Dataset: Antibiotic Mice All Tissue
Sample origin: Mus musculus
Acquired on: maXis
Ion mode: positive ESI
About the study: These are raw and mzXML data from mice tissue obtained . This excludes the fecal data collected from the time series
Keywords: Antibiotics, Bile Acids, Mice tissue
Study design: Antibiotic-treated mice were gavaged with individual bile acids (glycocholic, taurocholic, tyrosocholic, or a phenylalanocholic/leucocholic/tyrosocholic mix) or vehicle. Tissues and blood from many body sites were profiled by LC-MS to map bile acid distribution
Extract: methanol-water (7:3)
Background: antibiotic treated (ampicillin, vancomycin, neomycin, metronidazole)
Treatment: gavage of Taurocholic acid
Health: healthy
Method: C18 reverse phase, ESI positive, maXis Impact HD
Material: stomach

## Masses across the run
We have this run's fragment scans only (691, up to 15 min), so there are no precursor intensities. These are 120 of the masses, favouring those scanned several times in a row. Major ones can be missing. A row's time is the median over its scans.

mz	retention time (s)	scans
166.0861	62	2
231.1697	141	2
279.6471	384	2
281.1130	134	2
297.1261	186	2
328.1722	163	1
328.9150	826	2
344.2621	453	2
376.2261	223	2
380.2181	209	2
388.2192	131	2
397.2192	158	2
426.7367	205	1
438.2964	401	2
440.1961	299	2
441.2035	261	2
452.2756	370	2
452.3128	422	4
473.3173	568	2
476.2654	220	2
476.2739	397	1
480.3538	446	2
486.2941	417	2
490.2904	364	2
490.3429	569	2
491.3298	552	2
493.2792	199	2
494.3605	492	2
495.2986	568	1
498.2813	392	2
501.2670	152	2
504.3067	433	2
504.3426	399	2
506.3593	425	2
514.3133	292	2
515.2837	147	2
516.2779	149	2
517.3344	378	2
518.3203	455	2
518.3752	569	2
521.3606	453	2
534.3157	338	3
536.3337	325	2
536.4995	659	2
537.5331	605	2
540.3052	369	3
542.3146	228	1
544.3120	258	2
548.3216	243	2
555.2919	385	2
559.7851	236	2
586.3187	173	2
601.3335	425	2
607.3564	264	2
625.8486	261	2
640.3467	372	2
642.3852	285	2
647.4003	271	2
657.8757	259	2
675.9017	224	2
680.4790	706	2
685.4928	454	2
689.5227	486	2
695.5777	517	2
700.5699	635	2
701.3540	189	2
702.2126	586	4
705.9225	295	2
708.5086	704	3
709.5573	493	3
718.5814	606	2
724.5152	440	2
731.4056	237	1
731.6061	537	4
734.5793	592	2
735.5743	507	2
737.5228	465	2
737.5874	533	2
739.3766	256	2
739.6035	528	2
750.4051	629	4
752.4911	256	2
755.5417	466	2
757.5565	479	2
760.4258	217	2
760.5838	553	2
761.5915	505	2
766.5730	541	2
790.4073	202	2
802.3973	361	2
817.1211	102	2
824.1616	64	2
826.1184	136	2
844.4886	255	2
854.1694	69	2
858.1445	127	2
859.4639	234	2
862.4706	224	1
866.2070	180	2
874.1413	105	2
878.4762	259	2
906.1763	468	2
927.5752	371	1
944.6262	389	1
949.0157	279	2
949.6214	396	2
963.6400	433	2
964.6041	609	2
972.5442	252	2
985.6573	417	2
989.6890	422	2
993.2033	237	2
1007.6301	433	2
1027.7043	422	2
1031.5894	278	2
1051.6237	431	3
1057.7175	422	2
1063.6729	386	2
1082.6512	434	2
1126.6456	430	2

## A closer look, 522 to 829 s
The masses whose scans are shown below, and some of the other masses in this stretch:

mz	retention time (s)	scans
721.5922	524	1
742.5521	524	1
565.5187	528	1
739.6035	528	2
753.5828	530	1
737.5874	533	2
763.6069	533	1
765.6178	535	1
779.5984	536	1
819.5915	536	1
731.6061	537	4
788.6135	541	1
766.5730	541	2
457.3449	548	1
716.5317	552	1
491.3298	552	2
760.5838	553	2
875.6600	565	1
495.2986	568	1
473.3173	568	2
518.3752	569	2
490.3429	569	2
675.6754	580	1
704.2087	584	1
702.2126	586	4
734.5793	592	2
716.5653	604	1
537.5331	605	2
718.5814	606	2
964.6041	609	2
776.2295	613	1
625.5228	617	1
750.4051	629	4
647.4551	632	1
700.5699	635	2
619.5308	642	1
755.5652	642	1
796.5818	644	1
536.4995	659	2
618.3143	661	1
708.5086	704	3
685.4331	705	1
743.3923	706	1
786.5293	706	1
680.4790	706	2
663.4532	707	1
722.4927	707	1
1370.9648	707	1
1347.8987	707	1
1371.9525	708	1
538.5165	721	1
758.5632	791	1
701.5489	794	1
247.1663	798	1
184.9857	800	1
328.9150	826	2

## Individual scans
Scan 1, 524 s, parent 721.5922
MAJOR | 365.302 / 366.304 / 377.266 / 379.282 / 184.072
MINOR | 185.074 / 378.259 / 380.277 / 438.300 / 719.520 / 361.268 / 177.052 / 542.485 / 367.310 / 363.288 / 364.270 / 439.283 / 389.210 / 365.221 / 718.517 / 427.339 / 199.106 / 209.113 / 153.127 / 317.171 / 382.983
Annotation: Best ion formula, uncertain: C42H82NaO7+. Another ion of the same compound would help confirm this. Confidence 0.76.

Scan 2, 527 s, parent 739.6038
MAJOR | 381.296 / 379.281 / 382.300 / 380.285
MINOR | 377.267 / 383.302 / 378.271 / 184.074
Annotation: The ion is C42H84NaO8+. Confidence 0.95. Class: Glycerolipids.
Peaks: m/z 379.281 C21H40NaO4+

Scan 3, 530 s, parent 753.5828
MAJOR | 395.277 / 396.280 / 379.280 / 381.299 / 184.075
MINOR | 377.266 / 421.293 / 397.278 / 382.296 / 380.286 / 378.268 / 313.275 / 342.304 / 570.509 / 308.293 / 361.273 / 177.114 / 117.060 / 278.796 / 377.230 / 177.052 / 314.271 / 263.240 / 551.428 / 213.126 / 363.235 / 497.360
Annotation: Best ion formula, uncertain: C42H82NaO9+. Another ion of the same compound would help confirm this. Confidence 0.55.
Peaks: m/z 421.293 C23H42NaO5+; m/z 397.278 C19H41O8+; m/z 379.280 C21H40NaO4+

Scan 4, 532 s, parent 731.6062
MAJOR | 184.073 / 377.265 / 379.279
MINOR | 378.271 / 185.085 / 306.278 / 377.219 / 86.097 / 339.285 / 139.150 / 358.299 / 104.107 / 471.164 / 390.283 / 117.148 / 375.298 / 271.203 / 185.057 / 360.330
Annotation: SM 36:1;O2, C41H83N2O6P, [M+H]+; sphingomyelin by its class-specific fragments. Sum composition; the individual chains are not resolved.
Peaks: m/z 184.073 C5H15NO4P+

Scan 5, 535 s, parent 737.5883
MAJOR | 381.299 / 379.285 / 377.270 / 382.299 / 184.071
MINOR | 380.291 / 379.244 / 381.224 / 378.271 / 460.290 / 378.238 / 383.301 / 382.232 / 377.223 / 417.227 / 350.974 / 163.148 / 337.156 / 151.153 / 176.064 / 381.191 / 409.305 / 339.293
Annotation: Tentative formulas, best first: C39H81N2O10+ 0.19.

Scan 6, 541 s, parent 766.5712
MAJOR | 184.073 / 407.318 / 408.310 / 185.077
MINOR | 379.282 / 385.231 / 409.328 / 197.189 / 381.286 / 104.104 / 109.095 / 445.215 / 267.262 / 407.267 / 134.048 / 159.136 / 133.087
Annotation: [M+H]+ of PC O-36:5, C44H80NO7P (rule-based lipid annotation). Only the total of carbons and double bonds is known.
Peaks: m/z 409.328 C25H45O4+; m/z 408.310 C24H42NO4+; m/z 379.282 C23H39O4+; m/z 197.189 C13H25O+; m/z 184.073 C5H15NO4P+

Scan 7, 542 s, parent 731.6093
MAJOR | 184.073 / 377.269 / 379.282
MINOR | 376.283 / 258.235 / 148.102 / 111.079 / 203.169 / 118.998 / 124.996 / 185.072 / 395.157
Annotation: SM 36:1;O2, C41H83N2O6P, [M+H]+; sphingomyelin by its class-specific fragments.
Peaks: m/z 184.073 C5H15NO4P+

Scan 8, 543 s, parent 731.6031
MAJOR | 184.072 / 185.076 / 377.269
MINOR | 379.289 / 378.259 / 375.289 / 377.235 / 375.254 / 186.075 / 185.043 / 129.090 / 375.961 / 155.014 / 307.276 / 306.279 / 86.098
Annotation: SM 36:1;O2, C41H83N2O6P, [M+H]+; sphingomyelin by its class-specific fragments.
Peaks: m/z 184.072 C5H15NO4P+

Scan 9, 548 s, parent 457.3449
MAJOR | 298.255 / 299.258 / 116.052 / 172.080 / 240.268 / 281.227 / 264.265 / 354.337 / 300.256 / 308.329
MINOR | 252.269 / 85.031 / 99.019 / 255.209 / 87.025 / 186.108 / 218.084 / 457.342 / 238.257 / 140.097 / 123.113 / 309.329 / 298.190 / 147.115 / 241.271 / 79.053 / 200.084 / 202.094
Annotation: Likely formula C25H48N2O3S ([M+H]+, ion C25H49N2O3S+). Confidence 0.93. Class: Carboxylic acids and derivatives.
Peaks: m/z 457.342 C25H49N2O3S+ precursor; m/z 354.337 C22H44NO2+; m/z 308.329 C21H42N+; m/z 298.255 C18H36NS+; m/z 281.227 C18H33S+; m/z 252.269 C17H34N+; m/z 240.268 C16H34N+; m/z 218.084 C9H16NO3S+; m/z 172.080 C8H14NOS+; m/z 116.052 C5H10NS+; m/z 99.019 C3H3N2O2+; m/z 87.025 C4H7S+

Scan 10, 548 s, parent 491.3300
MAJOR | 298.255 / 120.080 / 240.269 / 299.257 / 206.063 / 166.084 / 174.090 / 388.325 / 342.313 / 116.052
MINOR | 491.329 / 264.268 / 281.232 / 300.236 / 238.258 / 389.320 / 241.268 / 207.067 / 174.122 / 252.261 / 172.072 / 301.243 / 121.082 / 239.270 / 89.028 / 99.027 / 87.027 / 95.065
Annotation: Likely formula C28H46N2O3S ([M+H]+, ion C28H47N2O3S+). Confidence 0.96. Class: Carboxylic acids and derivatives.
Possible structures for C28H46N2O3S [M+H]+ (probability): CCCCCCCCCCCCCCCC1NC(C(=O)NC(Cc2ccccc2)C(=O)O)CS1 (in silico): 0.19; other: 0.81
Peaks: m/z 491.329 C28H47N2O3S+ precursor; m/z 300.236 C17H34NOS+; m/z 264.268 C18H34N+; m/z 240.269 C16H34N+; m/z 206.063 C11H12NOS+; m/z 174.090 C11H12NO+; m/z 120.080 C8H10N+; m/z 116.052 C5H10NS+

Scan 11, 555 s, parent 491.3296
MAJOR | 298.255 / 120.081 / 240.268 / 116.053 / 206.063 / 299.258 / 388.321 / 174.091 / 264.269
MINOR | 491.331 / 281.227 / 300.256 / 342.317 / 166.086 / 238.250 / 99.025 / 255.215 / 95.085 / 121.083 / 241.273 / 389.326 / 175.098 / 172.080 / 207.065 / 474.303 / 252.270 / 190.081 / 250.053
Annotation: Likely formula C28H46N2O3S ([M+H]+, ion C28H47N2O3S+). Confidence 0.98. Class: Carboxylic acids and derivatives.
Possible structures for C28H46N2O3S [M+H]+ (probability): CCCCCCCCCCCCCCCC1NC(C(=O)NC(Cc2ccccc2)C(=O)O)CS1 (in silico): 0.19; other: 0.81
Peaks: m/z 491.331 C28H47N2O3S+ precursor; m/z 388.321 C25H42NO2+; m/z 298.255 C18H36NS+; m/z 264.269 C18H34N+; m/z 255.215 C16H31S+; m/z 240.268 C16H34N+; m/z 206.063 C11H12NOS+; m/z 174.091 C11H12NO+; m/z 166.086 C9H12NO2+; m/z 120.081 C8H10N+; m/z 116.053 C5H10NS+; m/z 95.085 C7H11+

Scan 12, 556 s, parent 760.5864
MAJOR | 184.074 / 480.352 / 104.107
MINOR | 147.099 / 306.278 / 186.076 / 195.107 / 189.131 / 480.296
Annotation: Level 3: PC 34:1 | C42H82NO8P | [M+H]+.
Peaks: m/z 306.278 C20H36NO+; m/z 184.074 C5H15NO4P+; m/z 104.107 C5H14NO+

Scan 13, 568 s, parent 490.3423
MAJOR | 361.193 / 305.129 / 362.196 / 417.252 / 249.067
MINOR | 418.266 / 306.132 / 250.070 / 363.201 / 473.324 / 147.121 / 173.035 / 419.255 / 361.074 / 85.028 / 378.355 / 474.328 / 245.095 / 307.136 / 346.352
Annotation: The ion is C29H49NO3P+. Another ion of the same compound would help confirm this. Confidence 0.91.
Peaks: m/z 417.252 C25H38O3P+; m/z 361.193 C21H30O3P+; m/z 305.129 C17H22O3P+; m/z 249.067 C13H14O3P+

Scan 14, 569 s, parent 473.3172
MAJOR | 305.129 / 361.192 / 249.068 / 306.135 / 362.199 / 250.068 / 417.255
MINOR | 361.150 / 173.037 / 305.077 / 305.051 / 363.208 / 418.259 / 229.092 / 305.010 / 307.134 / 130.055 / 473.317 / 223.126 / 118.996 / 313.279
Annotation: Likely formula C29H45O3P ([M+H]+, ion C29H46O3P+). Confidence 0.93. Class: Benzene and substituted derivatives.
Possible structures for C29H45O3P [M+H]+ (probability): CC(C)(C)c1ccc(OP(C)(=O)Oc2ccc(C(C)(C)C)cc2C(C)(C)C)c(C(C)(C)C)c1: 0.25; bis(2,4-ditert-butylphenyl) methyl phosphite, COP(Oc1ccc(C(C)(C)C)cc1C(C)(C)C)Oc1ccc(C(C)(C)C)cc1C(C)(C)C: 0.14; Cc1cc(C(C)(C)C)c(OP(O)Oc2ccc(C(C)(C)C)cc2C(C)(C)C)c(C(C)(C)C)c1: 0.11; other: 0.50
Peaks: m/z 473.317 C29H46O3P+ precursor; m/z 417.255 C25H38O3P+; m/z 362.199 C21H31O3P+•; m/z 361.192 C21H30O3P+; m/z 305.129 C17H22O3P+; m/z 173.037 C7H10O3P+

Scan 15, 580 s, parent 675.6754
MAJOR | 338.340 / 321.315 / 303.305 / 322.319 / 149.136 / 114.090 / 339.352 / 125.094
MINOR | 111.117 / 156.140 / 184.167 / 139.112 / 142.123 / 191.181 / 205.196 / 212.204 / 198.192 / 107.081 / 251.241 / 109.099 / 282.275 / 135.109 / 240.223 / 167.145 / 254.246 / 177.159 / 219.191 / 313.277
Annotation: Best ion formula, uncertain: C44H87N2O2+. Confidence 0.52.
Peaks: m/z 338.340 C22H44NO+; m/z 321.315 C22H41O+; m/z 303.305 C22H39+; m/z 254.246 C16H32NO+; m/z 205.196 C15H25+; m/z 177.159 C8H21N2O2+; m/z 142.123 C8H16NO+; m/z 139.112 C9H15O+; m/z 111.117 C8H15+; m/z 107.081 C3H11N2O2+

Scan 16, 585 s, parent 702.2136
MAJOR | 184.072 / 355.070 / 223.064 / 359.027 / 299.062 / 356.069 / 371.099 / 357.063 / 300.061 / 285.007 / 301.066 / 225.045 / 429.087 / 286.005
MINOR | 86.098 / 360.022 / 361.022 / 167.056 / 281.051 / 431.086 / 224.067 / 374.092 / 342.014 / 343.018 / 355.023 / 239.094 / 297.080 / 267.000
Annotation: Reads as siloxane background ion. Confidence 0.95.

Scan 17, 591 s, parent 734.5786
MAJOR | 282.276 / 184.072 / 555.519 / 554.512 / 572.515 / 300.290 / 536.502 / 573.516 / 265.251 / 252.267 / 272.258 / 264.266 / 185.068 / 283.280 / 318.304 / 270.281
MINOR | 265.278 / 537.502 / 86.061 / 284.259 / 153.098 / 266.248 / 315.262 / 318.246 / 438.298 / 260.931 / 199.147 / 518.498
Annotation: Precursor loses C6H12O6 to 554.512. Small ions: 86.061 C4H8NO+.

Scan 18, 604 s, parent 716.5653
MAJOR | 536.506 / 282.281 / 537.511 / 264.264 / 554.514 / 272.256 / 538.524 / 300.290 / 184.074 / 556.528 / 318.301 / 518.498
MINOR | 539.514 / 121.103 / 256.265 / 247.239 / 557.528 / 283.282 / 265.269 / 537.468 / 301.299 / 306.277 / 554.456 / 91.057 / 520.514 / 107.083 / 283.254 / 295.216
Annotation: Likely formula C40H77NO9 ([M+H]+, ion C40H78NO9+). Confidence 0.94. Class: Sphingolipids.
Peaks: m/z 557.528 C38H69O2+; m/z 556.528 C34H70NO4+; m/z 554.514 C34H68NO4+; m/z 537.468 C37H61O2+; m/z 536.506 C34H66NO3+; m/z 318.301 C18H40NO3+; m/z 306.277 C20H36NO+; m/z 300.290 C18H38NO2+; m/z 272.256 C16H34NO2+; m/z 256.265 C16H34NO+

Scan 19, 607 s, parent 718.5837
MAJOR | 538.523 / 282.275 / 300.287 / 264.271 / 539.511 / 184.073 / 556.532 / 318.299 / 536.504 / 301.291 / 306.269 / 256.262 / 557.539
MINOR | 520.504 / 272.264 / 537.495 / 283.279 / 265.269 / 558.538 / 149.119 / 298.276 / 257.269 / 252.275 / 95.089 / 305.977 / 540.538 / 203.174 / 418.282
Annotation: Precursor loses C6H10O5 to 556.532, C6H12O6 to 538.523.

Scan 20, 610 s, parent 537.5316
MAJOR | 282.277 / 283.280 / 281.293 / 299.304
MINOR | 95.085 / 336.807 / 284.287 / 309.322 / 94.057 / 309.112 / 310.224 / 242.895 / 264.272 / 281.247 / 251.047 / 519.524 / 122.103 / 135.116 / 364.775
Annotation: Tentatively N-[2-(hexadecanoylamino)ethyl]hexadecanamide, CCCCCCCCCCCCCCCC(=O)NCCNC(=O)CCCCCCCCCCCCCCC or a related isomer (C34H68N2O2, [M+H]+). Confidence 0.66. Class: Fatty Acyls.
Peaks: m/z 299.304 C18H39N2O+; m/z 282.277 C18H36NO+; m/z 281.293 C18H37N2+

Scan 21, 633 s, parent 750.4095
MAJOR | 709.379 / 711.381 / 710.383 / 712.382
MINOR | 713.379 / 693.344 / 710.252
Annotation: Formula only (level 4): C42H49F2N9O2, [M+H]+.
Peaks: m/z 709.379 C40H47F2N8O2+

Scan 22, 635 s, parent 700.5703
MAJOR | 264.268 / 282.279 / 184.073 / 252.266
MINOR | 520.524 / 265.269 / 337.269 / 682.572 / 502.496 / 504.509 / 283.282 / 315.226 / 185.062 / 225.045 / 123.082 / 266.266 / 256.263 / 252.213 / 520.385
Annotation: Level 3: HexCer 18:1;O2/16:0 | C40H77NO8 | [M+H]+.
Peaks: m/z 502.496 C34H64NO+; m/z 282.279 C18H36NO+; m/z 264.268 C18H34N+

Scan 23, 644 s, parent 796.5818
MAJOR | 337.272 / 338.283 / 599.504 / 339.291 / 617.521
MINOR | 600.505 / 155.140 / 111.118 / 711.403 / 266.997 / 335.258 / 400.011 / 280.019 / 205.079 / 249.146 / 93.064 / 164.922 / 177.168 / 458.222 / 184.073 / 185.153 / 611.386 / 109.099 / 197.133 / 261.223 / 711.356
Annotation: Likely formula C45H82NO8P ([M+H]+, ion C45H83NO8P+). Confidence 0.82.
Peaks: m/z 599.504 C39H67O4+; m/z 337.272 C21H37O3+; m/z 335.258 C21H35O3+; m/z 197.133 C15H17+; m/z 185.153 C11H21O2+; m/z 184.073 C5H15NO4P+

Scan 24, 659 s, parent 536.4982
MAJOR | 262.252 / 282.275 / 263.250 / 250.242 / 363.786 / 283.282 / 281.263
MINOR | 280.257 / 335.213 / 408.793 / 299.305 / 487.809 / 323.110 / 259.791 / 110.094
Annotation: Best ion formula, uncertain: C34H66NO3+. Another ion of the same compound would help confirm this. Confidence 0.62.
Peaks: m/z 262.252 C18H32N+

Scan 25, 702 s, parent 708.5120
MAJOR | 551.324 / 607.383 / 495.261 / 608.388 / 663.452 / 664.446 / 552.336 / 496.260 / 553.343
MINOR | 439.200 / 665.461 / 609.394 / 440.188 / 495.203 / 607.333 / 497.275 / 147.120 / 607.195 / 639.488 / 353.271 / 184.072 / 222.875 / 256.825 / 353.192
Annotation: Tentative formulas, best first: C37H76NO7P2+ 0.10. Precursor loses C2H7N to 663.452.

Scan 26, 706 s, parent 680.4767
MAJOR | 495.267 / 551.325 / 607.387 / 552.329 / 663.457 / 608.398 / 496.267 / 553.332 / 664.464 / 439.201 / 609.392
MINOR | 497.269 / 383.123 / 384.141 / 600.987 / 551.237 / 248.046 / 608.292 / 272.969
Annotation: [M+NH4]+ of C42H63O4P, probably Tris(2,4-di-tert-butylphenyl)phosphate, CC(C)(C)c1ccc(OP(=O)(Oc2ccc(C(C)(C)C)cc2C(C)(C)C)Oc2ccc(C(C)(C)C)cc2C(C)(C)C)c(C(C)(C)C)c1. Confidence 0.80. Class: Organic phosphoric acids and derivatives.
Possible structures for C42H63O4P [M+NH4]+ (probability): Tris(2,4-di-tert-butylphenyl)phosphate, CC(C)(C)c1ccc(OP(=O)(Oc2ccc(C(C)(C)C)cc2C(C)(C)C)Oc2ccc(C(C)(C)C)cc2C(C)(C)C)c(C(C)(C)C)c1: 0.80; other: 0.20
Peaks: m/z 664.464 C42H65O4P+•; m/z 663.457 C42H64O4P+; m/z 608.398 C38H57O4P+•; m/z 607.387 C38H56O4P+; m/z 551.325 C34H48O4P+; m/z 495.267 C30H40O4P+; m/z 439.201 C26H32O4P+; m/z 248.046 C12H11NO3P+

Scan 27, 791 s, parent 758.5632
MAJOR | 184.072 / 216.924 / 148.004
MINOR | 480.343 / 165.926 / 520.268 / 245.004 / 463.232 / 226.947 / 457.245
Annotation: Likely formula C42H80NO8P ([M+H]+, ion C42H81NO8P+). Confidence 0.91.
Peaks: m/z 480.343 C24H51NO6P+; m/z 184.072 C5H15NO4P+

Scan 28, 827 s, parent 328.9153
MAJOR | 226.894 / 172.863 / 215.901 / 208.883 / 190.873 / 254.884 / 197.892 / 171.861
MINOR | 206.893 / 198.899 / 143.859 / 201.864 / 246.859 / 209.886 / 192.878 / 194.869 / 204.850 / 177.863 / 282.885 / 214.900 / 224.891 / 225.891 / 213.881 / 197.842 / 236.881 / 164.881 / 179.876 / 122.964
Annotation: Reads as inorganic or metal-containing ion. Confidence 0.80.

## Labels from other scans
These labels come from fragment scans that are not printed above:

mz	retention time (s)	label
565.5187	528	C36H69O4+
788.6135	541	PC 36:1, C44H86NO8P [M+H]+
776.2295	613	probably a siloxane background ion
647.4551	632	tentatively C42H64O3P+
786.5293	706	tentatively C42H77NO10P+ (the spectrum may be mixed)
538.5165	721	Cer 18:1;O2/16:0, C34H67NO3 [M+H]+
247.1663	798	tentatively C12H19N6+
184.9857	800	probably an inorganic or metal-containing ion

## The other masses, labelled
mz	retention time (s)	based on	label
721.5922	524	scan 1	tentatively C42H82NaO7+
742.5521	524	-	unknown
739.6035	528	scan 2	C42H84NaO8+
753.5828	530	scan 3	tentatively C42H82NaO9+
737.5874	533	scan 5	unknown
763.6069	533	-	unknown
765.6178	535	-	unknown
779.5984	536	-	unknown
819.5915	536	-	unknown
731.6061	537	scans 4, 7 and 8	SM 36:1;O2, C41H83N2O6P [M+H]+
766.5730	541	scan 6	PC O-36:5, C44H80NO7P [M+H]+
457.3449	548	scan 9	probably C25H48N2O3S [M+H]+
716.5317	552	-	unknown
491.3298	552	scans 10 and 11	probably C28H46N2O3S [M+H]+
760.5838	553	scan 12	PC 34:1, C42H82NO8P [M+H]+
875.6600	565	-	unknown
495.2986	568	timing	probably [M+Na]+ of the molecule that gives 473.3173 (C29H45O3P)
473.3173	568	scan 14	probably C29H45O3P [M+H]+
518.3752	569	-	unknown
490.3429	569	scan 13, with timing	probably [M+NH4]+ of the molecule that gives 473.3173 (C29H45O3P)
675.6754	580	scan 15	tentatively C44H87N2O2+
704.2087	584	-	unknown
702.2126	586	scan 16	probably a siloxane background ion
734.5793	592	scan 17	unknown
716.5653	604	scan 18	probably C40H77NO9 [M+H]+
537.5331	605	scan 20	tentatively N-[2-(hexadecanoylamino)ethyl]hexadecanamide or an isomer, C34H68N2O2 [M+H]+, usually a lab contaminant
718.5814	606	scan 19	unknown
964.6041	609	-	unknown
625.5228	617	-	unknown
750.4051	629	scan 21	probably C42H49F2N9O2 [M+H]+
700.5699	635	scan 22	HexCer 18:1;O2/16:0, C40H77NO8 [M+H]+
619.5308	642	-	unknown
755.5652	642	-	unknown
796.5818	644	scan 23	probably C45H82NO8P [M+H]+
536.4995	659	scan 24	tentatively C34H66NO3+
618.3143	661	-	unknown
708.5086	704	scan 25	unknown
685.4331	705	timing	probably [M+Na]+ of the molecule that gives 680.4790 (likely Tris(2,4-di-tert-butylphenyl)phosphate), usually a lab contaminant
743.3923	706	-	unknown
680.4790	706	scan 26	likely Tris(2,4-di-tert-butylphenyl)phosphate, C42H63O4P [M+NH4]+, usually a lab contaminant
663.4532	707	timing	probably [M+H]+ of the molecule that gives 680.4790 (likely Tris(2,4-di-tert-butylphenyl)phosphate), usually a lab contaminant
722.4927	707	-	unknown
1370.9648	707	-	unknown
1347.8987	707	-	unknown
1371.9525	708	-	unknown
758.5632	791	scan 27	probably C42H80NO8P [M+H]+
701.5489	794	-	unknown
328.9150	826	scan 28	probably an inorganic or metal-containing ion

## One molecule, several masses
- At 568 s, 3 masses probably come from one molecule, C29H45O3P: 473.3173 [M+H]+, 495.2986 [M+Na]+ and 490.3429 [M+NH4]+.
- At 706 s, 3 masses probably come from one molecule, likely Tris(2,4-di-tert-butylphenyl)phosphate (C42H63O4P), usually a lab contaminant: 680.4790 [M+NH4]+, 663.4532 [M+H]+ and 685.4331 [M+Na]+.